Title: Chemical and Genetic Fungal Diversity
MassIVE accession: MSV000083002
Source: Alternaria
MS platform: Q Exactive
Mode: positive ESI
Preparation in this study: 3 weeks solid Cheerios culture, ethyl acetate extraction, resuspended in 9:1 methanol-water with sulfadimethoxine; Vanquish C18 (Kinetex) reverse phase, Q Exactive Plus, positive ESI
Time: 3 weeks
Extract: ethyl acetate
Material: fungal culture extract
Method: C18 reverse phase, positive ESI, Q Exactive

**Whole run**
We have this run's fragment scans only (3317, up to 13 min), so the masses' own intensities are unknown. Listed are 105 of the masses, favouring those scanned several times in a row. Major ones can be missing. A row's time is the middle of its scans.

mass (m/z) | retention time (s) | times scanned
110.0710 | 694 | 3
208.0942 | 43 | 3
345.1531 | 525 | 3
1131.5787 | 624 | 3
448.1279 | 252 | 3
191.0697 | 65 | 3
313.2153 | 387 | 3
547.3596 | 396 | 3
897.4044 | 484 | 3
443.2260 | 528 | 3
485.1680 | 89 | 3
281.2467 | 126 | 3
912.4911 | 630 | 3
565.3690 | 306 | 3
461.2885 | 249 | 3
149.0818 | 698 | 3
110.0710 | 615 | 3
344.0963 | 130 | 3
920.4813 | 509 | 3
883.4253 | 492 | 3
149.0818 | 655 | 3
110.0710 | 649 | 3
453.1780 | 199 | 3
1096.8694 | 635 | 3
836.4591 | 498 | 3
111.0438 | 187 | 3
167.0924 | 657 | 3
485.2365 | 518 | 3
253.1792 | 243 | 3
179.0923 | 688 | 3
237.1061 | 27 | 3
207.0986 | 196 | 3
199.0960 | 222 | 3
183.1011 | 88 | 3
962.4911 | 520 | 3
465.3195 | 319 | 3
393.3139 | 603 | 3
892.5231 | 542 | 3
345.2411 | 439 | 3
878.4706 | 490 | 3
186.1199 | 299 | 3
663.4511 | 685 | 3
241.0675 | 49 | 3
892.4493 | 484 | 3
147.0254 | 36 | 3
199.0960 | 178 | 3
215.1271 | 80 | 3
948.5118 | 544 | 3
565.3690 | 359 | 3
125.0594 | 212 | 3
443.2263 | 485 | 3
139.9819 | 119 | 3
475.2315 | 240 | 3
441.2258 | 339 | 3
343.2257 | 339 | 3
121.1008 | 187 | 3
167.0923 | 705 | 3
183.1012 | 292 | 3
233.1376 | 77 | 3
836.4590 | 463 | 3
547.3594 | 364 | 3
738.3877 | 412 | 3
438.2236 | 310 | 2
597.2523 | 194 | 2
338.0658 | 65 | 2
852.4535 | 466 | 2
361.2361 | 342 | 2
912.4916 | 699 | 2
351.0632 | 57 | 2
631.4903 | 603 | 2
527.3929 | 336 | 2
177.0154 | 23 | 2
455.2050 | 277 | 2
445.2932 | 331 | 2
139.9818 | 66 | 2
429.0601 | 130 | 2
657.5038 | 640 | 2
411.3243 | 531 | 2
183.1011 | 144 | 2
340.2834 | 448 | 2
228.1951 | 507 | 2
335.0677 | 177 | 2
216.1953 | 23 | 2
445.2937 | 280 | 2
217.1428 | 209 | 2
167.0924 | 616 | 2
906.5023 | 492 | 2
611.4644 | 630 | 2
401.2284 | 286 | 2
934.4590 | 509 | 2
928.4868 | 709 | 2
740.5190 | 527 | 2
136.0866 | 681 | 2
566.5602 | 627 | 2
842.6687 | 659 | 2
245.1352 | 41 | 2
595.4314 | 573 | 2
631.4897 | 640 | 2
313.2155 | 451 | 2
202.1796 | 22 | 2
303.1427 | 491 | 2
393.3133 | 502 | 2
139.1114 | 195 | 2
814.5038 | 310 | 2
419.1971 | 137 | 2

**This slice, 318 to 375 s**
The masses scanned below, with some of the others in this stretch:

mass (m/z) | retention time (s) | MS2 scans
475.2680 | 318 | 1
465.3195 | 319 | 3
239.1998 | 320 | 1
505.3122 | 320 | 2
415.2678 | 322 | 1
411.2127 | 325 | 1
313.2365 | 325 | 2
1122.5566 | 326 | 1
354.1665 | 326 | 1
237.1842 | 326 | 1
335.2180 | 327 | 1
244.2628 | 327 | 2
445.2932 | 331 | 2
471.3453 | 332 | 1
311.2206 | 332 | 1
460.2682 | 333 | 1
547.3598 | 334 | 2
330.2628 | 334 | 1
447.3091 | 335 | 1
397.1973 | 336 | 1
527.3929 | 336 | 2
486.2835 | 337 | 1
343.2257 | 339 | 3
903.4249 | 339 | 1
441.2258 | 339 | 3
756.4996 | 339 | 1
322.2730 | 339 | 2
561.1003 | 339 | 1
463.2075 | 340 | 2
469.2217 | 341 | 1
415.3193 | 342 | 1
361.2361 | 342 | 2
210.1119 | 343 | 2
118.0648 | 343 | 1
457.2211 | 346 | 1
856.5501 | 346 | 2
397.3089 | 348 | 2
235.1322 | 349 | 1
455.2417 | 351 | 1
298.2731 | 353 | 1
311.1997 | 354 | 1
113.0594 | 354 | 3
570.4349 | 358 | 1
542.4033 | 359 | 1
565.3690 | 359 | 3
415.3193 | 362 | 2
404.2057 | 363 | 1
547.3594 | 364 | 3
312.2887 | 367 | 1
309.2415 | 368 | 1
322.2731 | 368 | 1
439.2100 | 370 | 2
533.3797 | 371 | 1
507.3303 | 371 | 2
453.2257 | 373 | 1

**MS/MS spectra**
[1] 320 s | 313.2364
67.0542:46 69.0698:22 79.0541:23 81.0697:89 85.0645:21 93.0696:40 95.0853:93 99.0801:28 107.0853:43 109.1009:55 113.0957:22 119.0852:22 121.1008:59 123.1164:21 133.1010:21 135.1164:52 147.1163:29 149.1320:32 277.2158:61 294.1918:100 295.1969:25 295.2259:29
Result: Composition C18H33O4+; not identified further. Estimated probability 1.00.
Fragment ions: 67.0542 C5H7+ | 69.0698 C5H9+ | 79.0541 C6H7+ | 81.0697 C6H9+ | 85.0645 C5H9O+ | 93.0696 C7H9+ | 95.0853 C7H11+ | 99.0801 C6H11O+ | 107.0853 C8H11+ | 109.1009 C8H13+ | 113.0957 C7H13O+ | 119.0852 C9H11+ | 123.1164 C9H15+ | 133.1010 C10H13+ | 135.1164 C10H15+ | 147.1163 C11H15+ | 149.1320 C11H17+ | 277.2158 C18H29O2+ (loss of 2 H2O) | 295.2259 C18H31O3+ (loss of H2O)

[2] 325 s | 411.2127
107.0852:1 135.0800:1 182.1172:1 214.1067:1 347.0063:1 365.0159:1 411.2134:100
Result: Composition C23H32NaO5+; not identified further. This scan alone may not settle the call.

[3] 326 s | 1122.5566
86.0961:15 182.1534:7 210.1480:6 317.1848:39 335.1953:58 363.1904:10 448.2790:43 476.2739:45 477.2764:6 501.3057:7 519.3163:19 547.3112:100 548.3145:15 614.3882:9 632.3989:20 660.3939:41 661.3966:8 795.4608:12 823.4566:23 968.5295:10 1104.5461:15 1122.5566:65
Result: Precursor loses H2O to 1104.5461. Fragments with one fitting formula: 86.0961 C5H12N+.

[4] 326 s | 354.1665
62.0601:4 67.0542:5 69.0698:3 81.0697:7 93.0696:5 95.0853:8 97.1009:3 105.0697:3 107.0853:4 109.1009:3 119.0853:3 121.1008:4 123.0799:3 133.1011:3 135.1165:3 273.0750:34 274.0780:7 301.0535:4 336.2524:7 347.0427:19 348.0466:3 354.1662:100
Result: Best ion formula, uncertain: C19H25NNaO4+.

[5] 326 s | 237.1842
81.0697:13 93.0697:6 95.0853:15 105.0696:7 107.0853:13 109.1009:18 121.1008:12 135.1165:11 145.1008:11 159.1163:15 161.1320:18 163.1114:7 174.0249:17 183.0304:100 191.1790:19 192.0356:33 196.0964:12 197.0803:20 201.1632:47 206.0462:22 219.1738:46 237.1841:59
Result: Composition C15H25O2+; not identified further. Estimated probability 1.00.
Fragment ions: 81.0697 C6H9+ | 93.0697 C7H9+ | 95.0853 C7H11+ | 105.0696 C8H9+ | 107.0853 C8H11+ | 109.1009 C8H13+ | 135.1165 C10H15+ | 159.1163 C12H15+ | 161.1320 C12H17+ (loss of C3H8O2) | 163.1114 C11H15O+ (loss of C4H10O) | 191.1790 C14H23+ (loss of CH2O2) | 201.1632 C15H21+ (loss of 2 H2O) | 219.1738 C15H23O+ (loss of H2O) | 237.1841 C15H25O2+ (precursor)

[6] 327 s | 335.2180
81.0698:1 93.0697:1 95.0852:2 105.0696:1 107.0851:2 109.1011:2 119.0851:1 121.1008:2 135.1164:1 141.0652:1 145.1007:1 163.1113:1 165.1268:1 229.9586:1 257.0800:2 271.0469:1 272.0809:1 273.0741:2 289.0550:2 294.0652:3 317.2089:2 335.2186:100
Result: Likely formula C18H32O4 ([M+Na]+, ion C18H32NaO4+). This scan alone may not settle the call. Estimated probability 0.87.
Fragment ions: 81.0698 C6H9+ | 93.0697 C7H9+ | 95.0852 C7H11+ | 105.0696 C8H9+ | 107.0851 C8H11+ | 109.1011 C8H13+ | 119.0851 C9H11+ | 135.1164 C10H15+ | 145.1007 C11H13+ | 163.1113 C11H15O+ | 165.1268 C11H17O+ | 317.2089 C18H30NaO3+ (loss of H2O) | 335.2186 C18H32NaO4+ (precursor)

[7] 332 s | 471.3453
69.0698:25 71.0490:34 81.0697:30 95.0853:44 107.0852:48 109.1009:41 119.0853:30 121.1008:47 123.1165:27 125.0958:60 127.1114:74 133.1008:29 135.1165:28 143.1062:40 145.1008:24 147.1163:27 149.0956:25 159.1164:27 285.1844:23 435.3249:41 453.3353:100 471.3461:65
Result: Level 3: related to the [M+H]+ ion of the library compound, CC(=O)OC(C)(C)C1CCC(C)(C2CCC3(C)C2CCC2C4(C)CCC(=O)C(C)(C)C4CCC23C)O1, with -C2H6 (-30.0470 Da). Formula C30H46O4, [M+H]+. The link is tentative.
Fragment ions: 69.0698 C5H9+ | 71.0490 C4H7O+ | 81.0697 C6H9+ | 95.0853 C7H11+ | 107.0852 C8H11+ | 109.1009 C8H13+ | 119.0853 C9H11+ | 123.1165 C9H15+ | 125.0958 C8H13O+ | 127.1114 C8H15O+ | 133.1008 C10H13+ | 135.1165 C10H15+ | 143.1062 C8H15O2+ | 145.1008 C11H13+ | 147.1163 C11H15+ | 159.1164 C12H15+ | 453.3353 C30H45O3+ (loss of H2O) | 471.3461 C30H47O4+ (precursor)

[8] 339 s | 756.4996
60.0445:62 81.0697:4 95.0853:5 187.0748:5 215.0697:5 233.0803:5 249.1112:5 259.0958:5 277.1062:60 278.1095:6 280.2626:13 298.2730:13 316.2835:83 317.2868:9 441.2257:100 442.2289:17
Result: Fragments with one fitting formula: 95.0853 C7H11+, 60.0445 C2H6NO+.

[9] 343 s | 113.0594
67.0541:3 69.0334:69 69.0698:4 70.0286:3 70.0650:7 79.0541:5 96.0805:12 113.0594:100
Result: Fragments with one fitting formula: 79.0541 C6H7+, 69.0698 C5H9+, 69.0334 C4H5O+.

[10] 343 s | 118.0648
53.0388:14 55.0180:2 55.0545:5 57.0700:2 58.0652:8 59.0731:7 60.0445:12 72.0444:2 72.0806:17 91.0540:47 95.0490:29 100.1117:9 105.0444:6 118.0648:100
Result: Composition C8H8N+; not identified further. This scan alone may not settle the call.

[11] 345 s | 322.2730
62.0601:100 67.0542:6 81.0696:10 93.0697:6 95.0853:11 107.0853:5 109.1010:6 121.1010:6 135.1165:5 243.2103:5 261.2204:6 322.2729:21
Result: A weak lead: NAE 18:3, C20H35NO2, [M+H]+. Estimated probability 0.98.
Fragment ions: 62.0601 C2H8NO+ | 67.0542 C5H7+ | 81.0696 C6H9+ | 93.0697 C7H9+ | 95.0853 C7H11+ | 107.0853 C8H11+ | 109.1010 C8H13+ | 135.1165 C10H15+ | 243.2103 C18H27+ | 261.2204 C18H29O+ (loss of C2H7NO) | 322.2729 C20H36NO2+ (precursor)

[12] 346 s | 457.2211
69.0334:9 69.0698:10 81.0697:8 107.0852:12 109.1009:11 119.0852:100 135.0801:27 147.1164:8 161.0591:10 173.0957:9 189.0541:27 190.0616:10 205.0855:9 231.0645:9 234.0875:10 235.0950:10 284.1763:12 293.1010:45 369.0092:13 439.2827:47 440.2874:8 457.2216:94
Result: Best ion formula, uncertain: C26H33O7+. Estimated probability 0.78.
Fragment ions: 69.0334 C4H5O+ | 69.0698 C5H9+ | 81.0697 C6H9+ | 107.0852 C8H11+ | 109.1009 C8H13+ | 119.0852 C9H11+ | 135.0801 C9H11O+ | 147.1164 C11H15+ | 161.0591 C10H9O2+ | 173.0957 C12H13O+ | 189.0541 C11H9O3+ | 190.0616 C11H10O3+• | 205.0855 C12H13O3+ | 231.0645 C13H11O4+ | 234.0875 C13H14O4+• | 235.0950 C13H15O4+ | 284.1763 C19H24O2+• | 293.1010 C15H17O6+ | 457.2216 C26H33O7+ (precursor)

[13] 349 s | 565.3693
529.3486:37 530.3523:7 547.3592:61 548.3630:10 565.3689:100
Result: Likely formula C30H54O8 ([M+Na]+, ion C30H54NaO8+). Estimated probability 0.85.
Fragment ions: 547.3592 C30H52NaO7+ (loss of H2O) | 565.3689 C30H54NaO8+ (precursor)

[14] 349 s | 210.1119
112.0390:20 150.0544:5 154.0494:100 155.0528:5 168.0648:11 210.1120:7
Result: Likely formula C11H15NO3 ([M+H]+, ion C11H16NO3+). Estimated probability 0.87.
Fragment ions: 112.0390 C5H6NO2+ (loss of C6H10O) | 150.0544 C8H8NO2+ (loss of C3H8O) | 154.0494 C7H8NO3+ (loss of C4H8) | 168.0648 C8H10NO3+ (loss of C3H6) | 210.1120 C11H16NO3+ (precursor)

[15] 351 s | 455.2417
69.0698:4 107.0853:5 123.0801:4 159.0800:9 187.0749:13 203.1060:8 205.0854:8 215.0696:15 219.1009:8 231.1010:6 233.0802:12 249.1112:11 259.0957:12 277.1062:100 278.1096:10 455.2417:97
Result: Composition C27H35O6+; not identified further. Estimated probability 0.96.
Fragment ions: 69.0698 C5H9+ | 107.0853 C8H11+ | 123.0801 C8H11O+ | 159.0800 C11H11O+ | 187.0749 C12H11O2+ | 203.1060 C13H15O2+ | 205.0854 C12H13O3+ | 215.0696 C13H11O3+ | 219.1009 C13H15O3+ | 231.1010 C14H15O3+ | 233.0802 C13H13O4+ | 249.1112 C14H17O4+ | 259.0957 C15H15O4+ | 277.1062 C15H17O5+ | 455.2417 C27H35O6+ (precursor)

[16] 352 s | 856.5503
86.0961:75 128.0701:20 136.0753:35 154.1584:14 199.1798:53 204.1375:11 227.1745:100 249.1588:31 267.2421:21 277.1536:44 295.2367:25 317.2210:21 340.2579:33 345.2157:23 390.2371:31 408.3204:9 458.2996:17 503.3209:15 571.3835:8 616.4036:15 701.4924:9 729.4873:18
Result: Fragments with one fitting formula: 154.1584 C10H20N+, 136.0753 C8H10NO+, 128.0701 C6H10NO2+, 86.0961 C5H12N+.

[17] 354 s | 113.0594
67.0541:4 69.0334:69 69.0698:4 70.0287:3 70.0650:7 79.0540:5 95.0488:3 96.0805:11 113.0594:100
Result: Fragments with one fitting formula: 79.0540 C6H7+, 69.0698 C5H9+, 69.0334 C4H5O+, 67.0541 C5H7+.

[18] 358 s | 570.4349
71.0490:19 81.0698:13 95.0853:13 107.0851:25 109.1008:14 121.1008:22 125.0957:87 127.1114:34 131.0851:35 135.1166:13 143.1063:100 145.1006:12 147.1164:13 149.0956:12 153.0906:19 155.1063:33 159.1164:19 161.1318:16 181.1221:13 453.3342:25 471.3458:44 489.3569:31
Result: Likely formula C32H56O7 ([M+NH4]+, ion C32H60NO7+). Estimated probability 0.95. Class: Prenol lipids.
Fragment ions: 71.0490 C4H7O+ | 81.0698 C6H9+ | 95.0853 C7H11+ | 107.0851 C8H11+ | 109.1008 C8H13+ | 125.0957 C8H13O+ | 127.1114 C8H15O+ | 131.0851 C10H11+ | 135.1166 C10H15+ | 143.1063 C8H15O2+ | 145.1006 C11H13+ | 147.1164 C11H15+ | 149.0956 C10H13O+ | 153.0906 C9H13O2+ | 155.1063 C9H15O2+ | 159.1164 C12H15+ | 161.1318 C12H17+ | 181.1221 C11H17O2+ | 453.3342 C30H45O3+ | 471.3458 C30H47O4+ | 489.3569 C30H49O5+

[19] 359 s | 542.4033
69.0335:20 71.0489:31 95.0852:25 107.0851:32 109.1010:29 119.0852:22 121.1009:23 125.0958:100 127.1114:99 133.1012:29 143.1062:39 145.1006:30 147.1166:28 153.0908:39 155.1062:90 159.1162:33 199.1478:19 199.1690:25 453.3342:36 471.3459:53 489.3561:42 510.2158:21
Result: Likely formula C30H52O7 ([M+NH4]+, ion C30H56NO7+). Estimated probability 0.99. Class: Prenol lipids.
Candidates for C30H52O7 [M+NH4]+, with the chance of each: Pseudodehydrothyrsiferol, C=C(CCC(O)C1(C)CCC(C(C)(C)O)O1)C1CCC2OC(C3(C)CCC(C(C)(C)O)O3)CCC2(C)O1, p=0.21 | CC(CO)C1CCC(C)(C2CCC(C)(C3CCC(C4(C)CCC(C5(C)CCC(C(C)(C)O)O5)O4)O3)O2)O1, p=0.07 | not listed, p=0.72
Fragment ions: 69.0335 C4H5O+ | 71.0489 C4H7O+ | 95.0852 C7H11+ | 107.0851 C8H11+ | 109.1010 C8H13+ | 119.0852 C9H11+ | 125.0958 C8H13O+ | 127.1114 C8H15O+ | 133.1012 C10H13+ | 143.1062 C8H15O2+ | 145.1006 C11H13+ | 147.1166 C11H15+ | 153.0908 C9H13O2+ | 155.1062 C9H15O2+ | 159.1162 C12H15+ | 199.1478 C15H19+ | 199.1690 C12H23O2+ | 453.3342 C30H45O3+ | 471.3459 C30H47O4+ | 489.3561 C30H49O5+ (loss of 2 H2O + NH3)

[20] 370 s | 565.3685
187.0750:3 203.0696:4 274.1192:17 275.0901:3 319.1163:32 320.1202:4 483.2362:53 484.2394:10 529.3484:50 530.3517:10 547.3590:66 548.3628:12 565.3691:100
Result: Composition C30H54NaO8+; not identified further. Another ion of the same compound would help confirm this. Estimated probability 0.92.
Fragment ions: 187.0750 C12H11O2+ | 203.0696 C12H11O3+ | 274.1192 C16H18O4+• | 547.3590 C30H52NaO7+ (loss of H2O) | 565.3691 C30H54NaO8+ (precursor)

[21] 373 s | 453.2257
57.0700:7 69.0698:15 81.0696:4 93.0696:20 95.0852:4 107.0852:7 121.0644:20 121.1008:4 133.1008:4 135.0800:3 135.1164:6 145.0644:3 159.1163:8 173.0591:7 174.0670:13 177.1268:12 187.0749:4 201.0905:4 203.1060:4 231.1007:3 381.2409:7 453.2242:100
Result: Best ion formula, uncertain: C27H33O6+. Estimated probability 0.82.
Fragment ions: 57.0700 C4H9+ | 69.0698 C5H9+ | 81.0696 C6H9+ | 93.0696 C7H9+ | 95.0852 C7H11+ | 107.0852 C8H11+ | 121.0644 C8H9O+ | 133.1008 C10H13+ | 135.0800 C9H11O+ | 135.1164 C10H15+ | 145.0644 C10H9O+ | 159.1163 C12H15+ | 173.0591 C11H9O2+ | 174.0670 C11H10O2+• | 177.1268 C12H17O+ | 187.0749 C12H11O2+ | 201.0905 C13H13O2+ | 203.1060 C13H15O2+ | 231.1007 C14H15O3+ | 381.2409 C25H33O3+ (loss of C2O3) | 453.2242 C27H33O6+ (precursor)

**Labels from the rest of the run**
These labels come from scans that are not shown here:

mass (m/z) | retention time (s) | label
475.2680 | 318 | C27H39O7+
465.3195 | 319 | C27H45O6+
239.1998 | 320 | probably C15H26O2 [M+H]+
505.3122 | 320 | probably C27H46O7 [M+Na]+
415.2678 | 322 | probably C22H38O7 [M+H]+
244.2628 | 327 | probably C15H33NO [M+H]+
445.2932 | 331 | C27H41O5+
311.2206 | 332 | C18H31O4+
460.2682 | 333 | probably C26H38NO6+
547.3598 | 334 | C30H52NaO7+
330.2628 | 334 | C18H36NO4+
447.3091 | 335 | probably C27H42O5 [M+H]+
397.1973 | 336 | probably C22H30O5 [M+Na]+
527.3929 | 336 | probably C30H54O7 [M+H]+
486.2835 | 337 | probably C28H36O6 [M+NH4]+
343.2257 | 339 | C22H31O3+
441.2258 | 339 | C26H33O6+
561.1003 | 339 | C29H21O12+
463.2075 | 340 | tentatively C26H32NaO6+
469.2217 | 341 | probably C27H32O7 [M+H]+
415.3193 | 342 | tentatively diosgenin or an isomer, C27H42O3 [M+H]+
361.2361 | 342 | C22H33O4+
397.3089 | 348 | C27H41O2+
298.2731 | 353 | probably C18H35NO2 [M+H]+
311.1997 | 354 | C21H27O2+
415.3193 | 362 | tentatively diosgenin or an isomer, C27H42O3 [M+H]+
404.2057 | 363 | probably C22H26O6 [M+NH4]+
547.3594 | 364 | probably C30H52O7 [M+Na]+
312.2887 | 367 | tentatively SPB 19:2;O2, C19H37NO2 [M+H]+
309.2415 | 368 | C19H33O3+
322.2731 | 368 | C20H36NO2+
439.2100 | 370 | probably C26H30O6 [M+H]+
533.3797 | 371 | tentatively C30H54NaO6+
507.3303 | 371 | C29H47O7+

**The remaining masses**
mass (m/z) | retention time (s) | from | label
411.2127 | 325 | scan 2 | probably C23H32NaO5+
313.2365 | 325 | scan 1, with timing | probably [M+H]+ of the molecule that gives 335.2180 (C18H32O4)
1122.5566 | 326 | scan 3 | not assigned
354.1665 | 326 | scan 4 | tentatively C19H25NNaO4+
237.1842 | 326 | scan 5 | C15H25O2+
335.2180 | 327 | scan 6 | probably C18H32O4 [M+Na]+
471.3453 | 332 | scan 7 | probably C30H46O4 [M+H]+
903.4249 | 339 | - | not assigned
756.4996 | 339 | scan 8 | not assigned
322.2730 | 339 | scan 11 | tentatively NAE 18:3, C20H35NO2 [M+H]+
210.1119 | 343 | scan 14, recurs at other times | probably C11H15NO3 [M+H]+ (perhaps background, or a peak's tail)
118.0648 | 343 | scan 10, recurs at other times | probably C8H8N+ (perhaps background, or a peak's tail)
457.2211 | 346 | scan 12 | tentatively C26H33O7+
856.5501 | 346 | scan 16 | not assigned
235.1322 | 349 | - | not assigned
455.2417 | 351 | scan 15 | C27H35O6+
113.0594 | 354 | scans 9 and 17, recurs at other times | not assigned (perhaps background, or a peak's tail)
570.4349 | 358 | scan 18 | probably C32H56O7 [M+NH4]+
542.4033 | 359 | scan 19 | probably C30H52O7 [M+NH4]+
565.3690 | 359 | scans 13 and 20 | probably C30H54O8 [M+Na]+
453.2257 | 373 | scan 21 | tentatively C27H33O6+

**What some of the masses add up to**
- At 327 s, 2 masses probably come from one molecule, C18H32O4: 335.2180 [M+Na]+ and 313.2365 [M+H]+.